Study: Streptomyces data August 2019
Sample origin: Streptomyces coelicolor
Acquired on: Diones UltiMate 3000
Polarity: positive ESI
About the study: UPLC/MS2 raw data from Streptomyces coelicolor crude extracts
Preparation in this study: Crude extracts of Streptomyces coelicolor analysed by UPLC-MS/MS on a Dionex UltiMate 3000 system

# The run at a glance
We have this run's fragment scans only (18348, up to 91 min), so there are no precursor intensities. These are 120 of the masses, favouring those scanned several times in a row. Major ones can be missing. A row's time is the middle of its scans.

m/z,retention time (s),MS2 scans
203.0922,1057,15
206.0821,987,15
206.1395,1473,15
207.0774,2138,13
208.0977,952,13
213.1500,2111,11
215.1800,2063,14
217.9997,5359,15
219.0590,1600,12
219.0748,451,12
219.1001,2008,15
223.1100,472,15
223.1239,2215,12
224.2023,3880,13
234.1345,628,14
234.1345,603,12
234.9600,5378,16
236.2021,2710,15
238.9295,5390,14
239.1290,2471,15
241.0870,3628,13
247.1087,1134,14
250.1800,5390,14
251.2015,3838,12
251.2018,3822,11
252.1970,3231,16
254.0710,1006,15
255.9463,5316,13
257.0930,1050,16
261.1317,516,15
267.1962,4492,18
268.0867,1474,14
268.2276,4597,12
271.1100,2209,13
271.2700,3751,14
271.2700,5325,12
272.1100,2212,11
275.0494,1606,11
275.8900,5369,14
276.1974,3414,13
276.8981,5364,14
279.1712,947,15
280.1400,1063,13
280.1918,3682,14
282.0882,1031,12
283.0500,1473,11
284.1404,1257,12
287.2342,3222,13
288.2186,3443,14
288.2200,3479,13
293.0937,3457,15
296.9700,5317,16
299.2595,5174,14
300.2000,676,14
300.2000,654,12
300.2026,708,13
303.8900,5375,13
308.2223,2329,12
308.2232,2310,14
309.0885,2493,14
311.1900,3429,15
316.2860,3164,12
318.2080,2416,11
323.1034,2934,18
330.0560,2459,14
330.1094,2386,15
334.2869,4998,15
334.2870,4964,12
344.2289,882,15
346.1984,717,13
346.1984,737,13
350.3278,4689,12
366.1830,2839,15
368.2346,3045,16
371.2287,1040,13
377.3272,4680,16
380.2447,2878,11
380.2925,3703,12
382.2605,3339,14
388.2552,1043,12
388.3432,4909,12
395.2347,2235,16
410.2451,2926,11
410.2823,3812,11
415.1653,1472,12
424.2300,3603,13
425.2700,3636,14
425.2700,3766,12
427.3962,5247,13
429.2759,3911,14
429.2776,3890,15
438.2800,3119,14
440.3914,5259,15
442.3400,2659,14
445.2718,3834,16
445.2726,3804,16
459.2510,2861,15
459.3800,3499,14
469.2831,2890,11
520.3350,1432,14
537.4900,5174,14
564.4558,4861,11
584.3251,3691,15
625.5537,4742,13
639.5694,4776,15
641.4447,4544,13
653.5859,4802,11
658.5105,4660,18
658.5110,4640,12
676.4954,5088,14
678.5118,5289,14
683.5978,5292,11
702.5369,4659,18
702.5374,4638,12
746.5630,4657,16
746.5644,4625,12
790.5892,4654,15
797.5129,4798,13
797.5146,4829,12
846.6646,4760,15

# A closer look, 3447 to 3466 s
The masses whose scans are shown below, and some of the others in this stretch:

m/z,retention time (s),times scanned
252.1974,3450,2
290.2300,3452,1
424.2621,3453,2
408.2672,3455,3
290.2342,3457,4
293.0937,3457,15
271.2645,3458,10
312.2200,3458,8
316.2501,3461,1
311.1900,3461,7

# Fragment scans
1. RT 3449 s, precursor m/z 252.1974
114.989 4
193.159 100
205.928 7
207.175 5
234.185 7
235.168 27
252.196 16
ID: Ion formula probably C15H26NO2+.
Fragment ions:
- 252.196 C15H26NO2+ (precursor)
- 207.175 C14H23O+ (CH3NO lost)
- 193.159 C13H21O+ (C2H5NO lost)

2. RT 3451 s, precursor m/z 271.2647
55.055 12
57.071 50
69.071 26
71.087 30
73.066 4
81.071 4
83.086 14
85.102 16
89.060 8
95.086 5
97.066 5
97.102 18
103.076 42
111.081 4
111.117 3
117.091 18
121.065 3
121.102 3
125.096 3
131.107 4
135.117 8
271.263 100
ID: By mass alone: 117.091 C6H13O2+, 111.117 C8H15+, 103.076 C5H11O2+, 97.102 C7H13+, 89.060 C4H9O2+, 85.102 C6H13+, 83.086 C6H11+, 73.066 C4H9O+, 71.087 C5H11+, 69.071 C5H9+, 55.055 C4H7+. Commonly read as 89.060 (polyethylene glycol unit), though other structures fit.

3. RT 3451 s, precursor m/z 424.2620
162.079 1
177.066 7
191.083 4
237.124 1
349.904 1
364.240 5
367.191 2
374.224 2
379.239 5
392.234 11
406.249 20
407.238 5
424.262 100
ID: Ion formula probably C25H34N3O3+. This scan alone may not settle the call.

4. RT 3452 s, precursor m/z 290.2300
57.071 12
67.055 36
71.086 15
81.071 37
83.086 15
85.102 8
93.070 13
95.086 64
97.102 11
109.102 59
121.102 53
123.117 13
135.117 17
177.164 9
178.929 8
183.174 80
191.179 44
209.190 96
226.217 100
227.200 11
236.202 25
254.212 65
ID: By mass alone: 85.102 C6H13+, 83.086 C6H11+, 81.071 C6H9+, 71.086 C5H11+, 67.055 C5H7+.

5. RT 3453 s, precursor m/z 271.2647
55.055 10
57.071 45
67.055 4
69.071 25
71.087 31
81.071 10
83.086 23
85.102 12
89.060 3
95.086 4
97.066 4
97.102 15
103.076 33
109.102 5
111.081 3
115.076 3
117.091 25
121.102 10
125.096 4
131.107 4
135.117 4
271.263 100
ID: Likely formula C17H34O2 ([M+H]+, ion C17H35O2+). Class: Fatty Acyls.
Ranked candidates for C17H34O2 [M+H]+:
- 38% Methyl hexadecanoate, CCCCCCCCCCCCCCCC(=O)OC
- 62% something else
Fragment ions:
- 271.263 C17H35O2+ (precursor)
- 135.117 C10H15+
- 131.107 C7H15O2+
- 125.096 C8H13O+
- 121.102 C9H13+
- 117.091 C6H13O2+
- 115.076 C6H11O2+
- 111.081 C7H11O+
- 109.102 C8H13+
- 103.076 C5H11O2+
- 97.102 C7H13+
- 97.066 C6H9O+
- 95.086 C7H11+
- 85.102 C6H13+
- 83.086 C6H11+
- 81.071 C6H9+
- 71.087 C5H11+
- 69.071 C5H9+
- 67.055 C5H7+
- 57.071 C4H9+
- 55.055 C4H7+

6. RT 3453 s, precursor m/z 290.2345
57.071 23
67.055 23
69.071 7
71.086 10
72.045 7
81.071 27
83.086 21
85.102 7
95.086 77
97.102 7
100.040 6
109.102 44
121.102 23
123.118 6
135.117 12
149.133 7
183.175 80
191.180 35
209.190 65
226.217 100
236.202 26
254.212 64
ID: Likely formula C15H31NO4 ([M+H]+, ion C15H32NO4+).
Fragment ions:
- 254.212 C15H28NO2+ (2 H2O lost)
- 236.202 C15H26NO+ (3 H2O lost)
- 209.190 C14H25O+
- 191.180 C14H23+
- 183.175 C12H23O+
- 149.133 C11H17+
- 135.117 C10H15+
- 123.118 C9H15+
- 121.102 C9H13+
- 109.102 C8H13+
- 100.040 C4H6NO2+
- 97.102 C7H13+
- 95.086 C7H11+
- 85.102 C6H13+
- 83.086 C6H11+
- 81.071 C6H9+
- 72.045 C3H6NO+
- 71.086 C5H11+
- 69.071 C5H9+
- 67.055 C5H7+
- 57.071 C4H9+

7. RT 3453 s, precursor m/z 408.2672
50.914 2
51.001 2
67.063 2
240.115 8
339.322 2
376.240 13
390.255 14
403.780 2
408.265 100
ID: Ion formula probably C25H34N3O2+. This scan alone may not settle the call.
Ranked candidates for C25H33N3O2 [M+H]+:
- 27% Premarineosin A, COC1=CC(c2ccc[nH]2)=NC12OC(C)CC1CCCCCCCc3ccc([nH]3)C12
- 5% COC1=CC(c2ccc[nH]2)=NC1=Cc1ccc(CCCCCCCCCC(C)=O)[nH]1
- 68% something else
Fragment ions:
- 408.265 C25H34N3O2+ (precursor)
- 390.255 C25H32N3O+ (H2O lost)
- 376.240 C24H30N3O+ (CH4O lost)
- 240.115 C14H14N3O+

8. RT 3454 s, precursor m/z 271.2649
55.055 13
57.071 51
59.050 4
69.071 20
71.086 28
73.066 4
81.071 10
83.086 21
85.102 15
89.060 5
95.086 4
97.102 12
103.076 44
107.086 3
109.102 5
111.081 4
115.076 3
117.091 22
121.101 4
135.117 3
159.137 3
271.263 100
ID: By mass alone: 115.076 C6H11O2+, 103.076 C5H11O2+, 97.102 C7H13+, 89.060 C4H9O2+, 85.102 C6H13+, 83.086 C6H11+, 73.066 C4H9O+, 71.086 C5H11+, 69.071 C5H9+.

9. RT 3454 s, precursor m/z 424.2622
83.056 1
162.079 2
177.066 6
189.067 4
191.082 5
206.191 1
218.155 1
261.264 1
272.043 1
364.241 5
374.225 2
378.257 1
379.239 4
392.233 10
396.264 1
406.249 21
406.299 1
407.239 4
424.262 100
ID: Ion formula probably C25H34N3O3+. This scan alone may not settle the call.

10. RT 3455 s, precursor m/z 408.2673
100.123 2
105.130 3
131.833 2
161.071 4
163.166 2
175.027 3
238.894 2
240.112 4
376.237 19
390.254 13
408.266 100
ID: Ion formula probably C25H34N3O2+. This scan alone may not settle the call.

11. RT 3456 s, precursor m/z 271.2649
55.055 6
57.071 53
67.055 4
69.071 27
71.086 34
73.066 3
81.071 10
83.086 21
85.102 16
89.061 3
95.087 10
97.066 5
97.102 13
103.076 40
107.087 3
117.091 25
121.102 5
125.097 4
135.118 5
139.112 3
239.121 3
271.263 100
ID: By mass alone: 103.076 C5H11O2+, 97.102 C7H13+, 85.102 C6H13+, 83.086 C6H11+, 73.066 C4H9O+, 71.086 C5H11+, 69.071 C5H9+.

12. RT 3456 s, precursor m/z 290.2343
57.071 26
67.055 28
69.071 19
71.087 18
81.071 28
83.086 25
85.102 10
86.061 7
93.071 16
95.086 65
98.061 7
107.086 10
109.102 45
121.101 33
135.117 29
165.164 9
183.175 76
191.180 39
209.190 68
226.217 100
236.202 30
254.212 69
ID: Likely formula C15H31NO4 ([M+H]+, ion C15H32NO4+).
Fragment ions:
- 254.212 C15H28NO2+ (2 H2O lost)
- 236.202 C15H26NO+ (3 H2O lost)
- 209.190 C14H25O+
- 191.180 C14H23+
- 183.175 C12H23O+
- 165.164 C12H21+
- 135.117 C10H15+
- 121.101 C9H13+
- 109.102 C8H13+
- 107.086 C8H11+
- 98.061 C5H8NO+
- 95.086 C7H11+
- 93.071 C7H9+
- 86.061 C4H8NO+
- 85.102 C6H13+
- 83.086 C6H11+
- 81.071 C6H9+
- 71.087 C5H11+
- 69.071 C5H9+
- 67.055 C5H7+
- 57.071 C4H9+

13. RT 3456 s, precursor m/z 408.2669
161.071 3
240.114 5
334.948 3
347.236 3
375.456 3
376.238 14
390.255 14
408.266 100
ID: Ion formula probably C25H34N3O2+. This scan alone may not settle the call.

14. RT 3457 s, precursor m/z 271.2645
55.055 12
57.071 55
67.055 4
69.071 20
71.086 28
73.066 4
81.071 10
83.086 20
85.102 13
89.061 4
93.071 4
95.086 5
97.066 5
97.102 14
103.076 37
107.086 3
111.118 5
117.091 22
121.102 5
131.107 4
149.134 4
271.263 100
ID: Likely formula C17H34O2 ([M+H]+, ion C17H35O2+). Class: Fatty Acyls.
Ranked candidates for C17H34O2 [M+H]+:
- 38% Methyl hexadecanoate, CCCCCCCCCCCCCCCC(=O)OC
- 62% something else
Fragment ions:
- 271.263 C17H35O2+ (precursor)
- 149.134 C11H17+
- 131.107 C7H15O2+
- 121.102 C9H13+
- 117.091 C6H13O2+
- 111.118 C8H15+
- 107.086 C8H11+
- 103.076 C5H11O2+
- 97.102 C7H13+
- 97.066 C6H9O+
- 95.086 C7H11+
- 93.071 C7H9+
- 85.102 C6H13+
- 83.086 C6H11+
- 81.071 C6H9+
- 73.066 C4H9O+
- 71.086 C5H11+
- 69.071 C5H9+
- 67.055 C5H7+
- 57.071 C4H9+
- 55.055 C4H7+

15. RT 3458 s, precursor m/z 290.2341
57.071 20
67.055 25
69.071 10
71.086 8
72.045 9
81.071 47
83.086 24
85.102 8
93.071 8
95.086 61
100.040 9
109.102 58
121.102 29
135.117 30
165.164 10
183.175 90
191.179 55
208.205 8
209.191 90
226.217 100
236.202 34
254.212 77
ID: Likely formula C15H31NO4 ([M+H]+, ion C15H32NO4+).
Fragment ions:
- 236.202 C15H26NO+ (3 H2O lost)
- 209.191 C14H25O+
- 183.175 C12H23O+
- 165.164 C12H21+
- 135.117 C10H15+
- 121.102 C9H13+
- 109.102 C8H13+
- 100.040 C4H6NO2+
- 95.086 C7H11+
- 93.071 C7H9+
- 85.102 C6H13+
- 83.086 C6H11+
- 81.071 C6H9+
- 72.045 C3H6NO+
- 71.086 C5H11+
- 69.071 C5H9+
- 67.055 C5H7+
- 57.071 C4H9+

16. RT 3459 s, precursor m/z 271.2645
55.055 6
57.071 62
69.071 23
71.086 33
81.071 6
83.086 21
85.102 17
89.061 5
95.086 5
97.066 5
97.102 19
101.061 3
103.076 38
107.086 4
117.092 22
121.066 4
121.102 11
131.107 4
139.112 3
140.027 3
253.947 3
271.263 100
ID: By mass alone: 131.107 C7H15O2+, 117.092 C6H13O2+, 103.076 C5H11O2+, 97.102 C7H13+, 89.061 C4H9O2+, 85.102 C6H13+, 83.086 C6H11+, 71.086 C5H11+, 69.071 C5H9+.

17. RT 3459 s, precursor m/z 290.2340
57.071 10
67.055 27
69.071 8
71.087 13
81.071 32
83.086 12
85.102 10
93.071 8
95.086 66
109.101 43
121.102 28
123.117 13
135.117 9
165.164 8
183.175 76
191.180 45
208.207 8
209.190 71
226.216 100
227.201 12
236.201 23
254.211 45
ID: The ion is C15H32NO4+.
Fragment ions:
- 227.201 C14H27O2+ (CH5NO2 lost)
- 208.207 C14H26N+
- 183.175 C12H23O+
- 165.164 C12H21+
- 135.117 C10H15+
- 123.117 C9H15+
- 121.102 C9H13+
- 109.101 C8H13+
- 95.086 C7H11+
- 93.071 C7H9+
- 85.102 C6H13+
- 83.086 C6H11+
- 81.071 C6H9+
- 71.087 C5H11+
- 69.071 C5H9+
- 67.055 C5H7+
- 57.071 C4H9+

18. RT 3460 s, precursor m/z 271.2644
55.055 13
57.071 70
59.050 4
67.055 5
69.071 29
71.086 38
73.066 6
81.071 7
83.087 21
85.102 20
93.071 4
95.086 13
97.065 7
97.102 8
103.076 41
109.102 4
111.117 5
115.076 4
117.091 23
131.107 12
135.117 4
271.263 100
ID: Likely formula C17H34O2 ([M+H]+, ion C17H35O2+). Class: Fatty Acyls.
Ranked candidates for C17H34O2 [M+H]+:
- 38% Methyl hexadecanoate, CCCCCCCCCCCCCCCC(=O)OC
- 62% something else
Fragment ions:
- 271.263 C17H35O2+ (precursor)
- 135.117 C10H15+
- 131.107 C7H15O2+
- 117.091 C6H13O2+
- 115.076 C6H11O2+
- 111.117 C8H15+
- 109.102 C8H13+
- 103.076 C5H11O2+
- 97.102 C7H13+
- 97.065 C6H9O+
- 95.086 C7H11+
- 93.071 C7H9+
- 85.102 C6H13+
- 83.087 C6H11+
- 81.071 C6H9+
- 73.066 C4H9O+
- 71.086 C5H11+
- 69.071 C5H9+
- 67.055 C5H7+
- 59.050 C3H7O+
- 57.071 C4H9+
- 55.055 C4H7+

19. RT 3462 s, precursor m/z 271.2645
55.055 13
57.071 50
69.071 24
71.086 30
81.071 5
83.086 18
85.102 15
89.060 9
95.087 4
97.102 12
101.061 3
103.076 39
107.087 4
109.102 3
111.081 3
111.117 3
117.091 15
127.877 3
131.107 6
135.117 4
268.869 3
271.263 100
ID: By mass alone: 117.091 C6H13O2+, 111.117 C8H15+, 103.076 C5H11O2+, 101.061 C5H9O2+, 97.102 C7H13+, 89.060 C4H9O2+, 85.102 C6H13+, 83.086 C6H11+, 71.086 C5H11+, 69.071 C5H9+. Commonly read as 89.060 (polyethylene glycol unit), though other structures fit.

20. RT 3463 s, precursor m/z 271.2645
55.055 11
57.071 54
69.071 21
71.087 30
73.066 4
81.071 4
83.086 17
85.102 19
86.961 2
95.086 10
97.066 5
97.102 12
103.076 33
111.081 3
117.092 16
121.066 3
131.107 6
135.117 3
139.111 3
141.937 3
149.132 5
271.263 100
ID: By mass alone: 131.107 C7H15O2+, 117.092 C6H13O2+, 103.076 C5H11O2+, 97.102 C7H13+, 85.102 C6H13+, 83.086 C6H11+, 73.066 C4H9O+, 71.087 C5H11+, 69.071 C5H9+.

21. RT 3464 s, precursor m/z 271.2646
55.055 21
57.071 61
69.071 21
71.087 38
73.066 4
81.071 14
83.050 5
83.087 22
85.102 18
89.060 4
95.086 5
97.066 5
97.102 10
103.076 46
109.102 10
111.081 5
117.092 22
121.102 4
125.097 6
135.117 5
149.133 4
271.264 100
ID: Likely formula C17H34O2 ([M+H]+, ion C17H35O2+). Class: Fatty Acyls.
Ranked candidates for C17H34O2 [M+H]+:
- 38% Methyl hexadecanoate, CCCCCCCCCCCCCCCC(=O)OC
- 62% something else
Fragment ions:
- 271.264 C17H35O2+ (precursor)
- 149.133 C11H17+
- 135.117 C10H15+
- 125.097 C8H13O+
- 121.102 C9H13+
- 117.092 C6H13O2+
- 111.081 C7H11O+
- 109.102 C8H13+
- 103.076 C5H11O2+
- 97.102 C7H13+
- 97.066 C6H9O+
- 95.086 C7H11+
- 85.102 C6H13+
- 83.087 C6H11+
- 83.050 C5H7O+
- 81.071 C6H9+
- 73.066 C4H9O+
- 71.087 C5H11+
- 69.071 C5H9+
- 57.071 C4H9+
- 55.055 C4H7+

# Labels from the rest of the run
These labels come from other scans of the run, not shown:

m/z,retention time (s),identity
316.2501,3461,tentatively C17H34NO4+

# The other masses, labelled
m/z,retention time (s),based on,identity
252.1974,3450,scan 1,tentatively C15H26NO2+
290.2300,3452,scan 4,unassigned
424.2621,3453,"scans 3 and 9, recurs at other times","tentatively C25H34N3O3+ (perhaps background, or a peak's tail)"
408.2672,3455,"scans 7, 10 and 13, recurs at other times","tentatively C25H34N3O2+ (perhaps background, or a peak's tail)"
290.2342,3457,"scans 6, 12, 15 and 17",probably C15H31NO4 [M+H]+
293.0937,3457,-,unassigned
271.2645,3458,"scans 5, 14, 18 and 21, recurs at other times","probably C17H34O2 [M+H]+ (perhaps background, or a peak's tail)"
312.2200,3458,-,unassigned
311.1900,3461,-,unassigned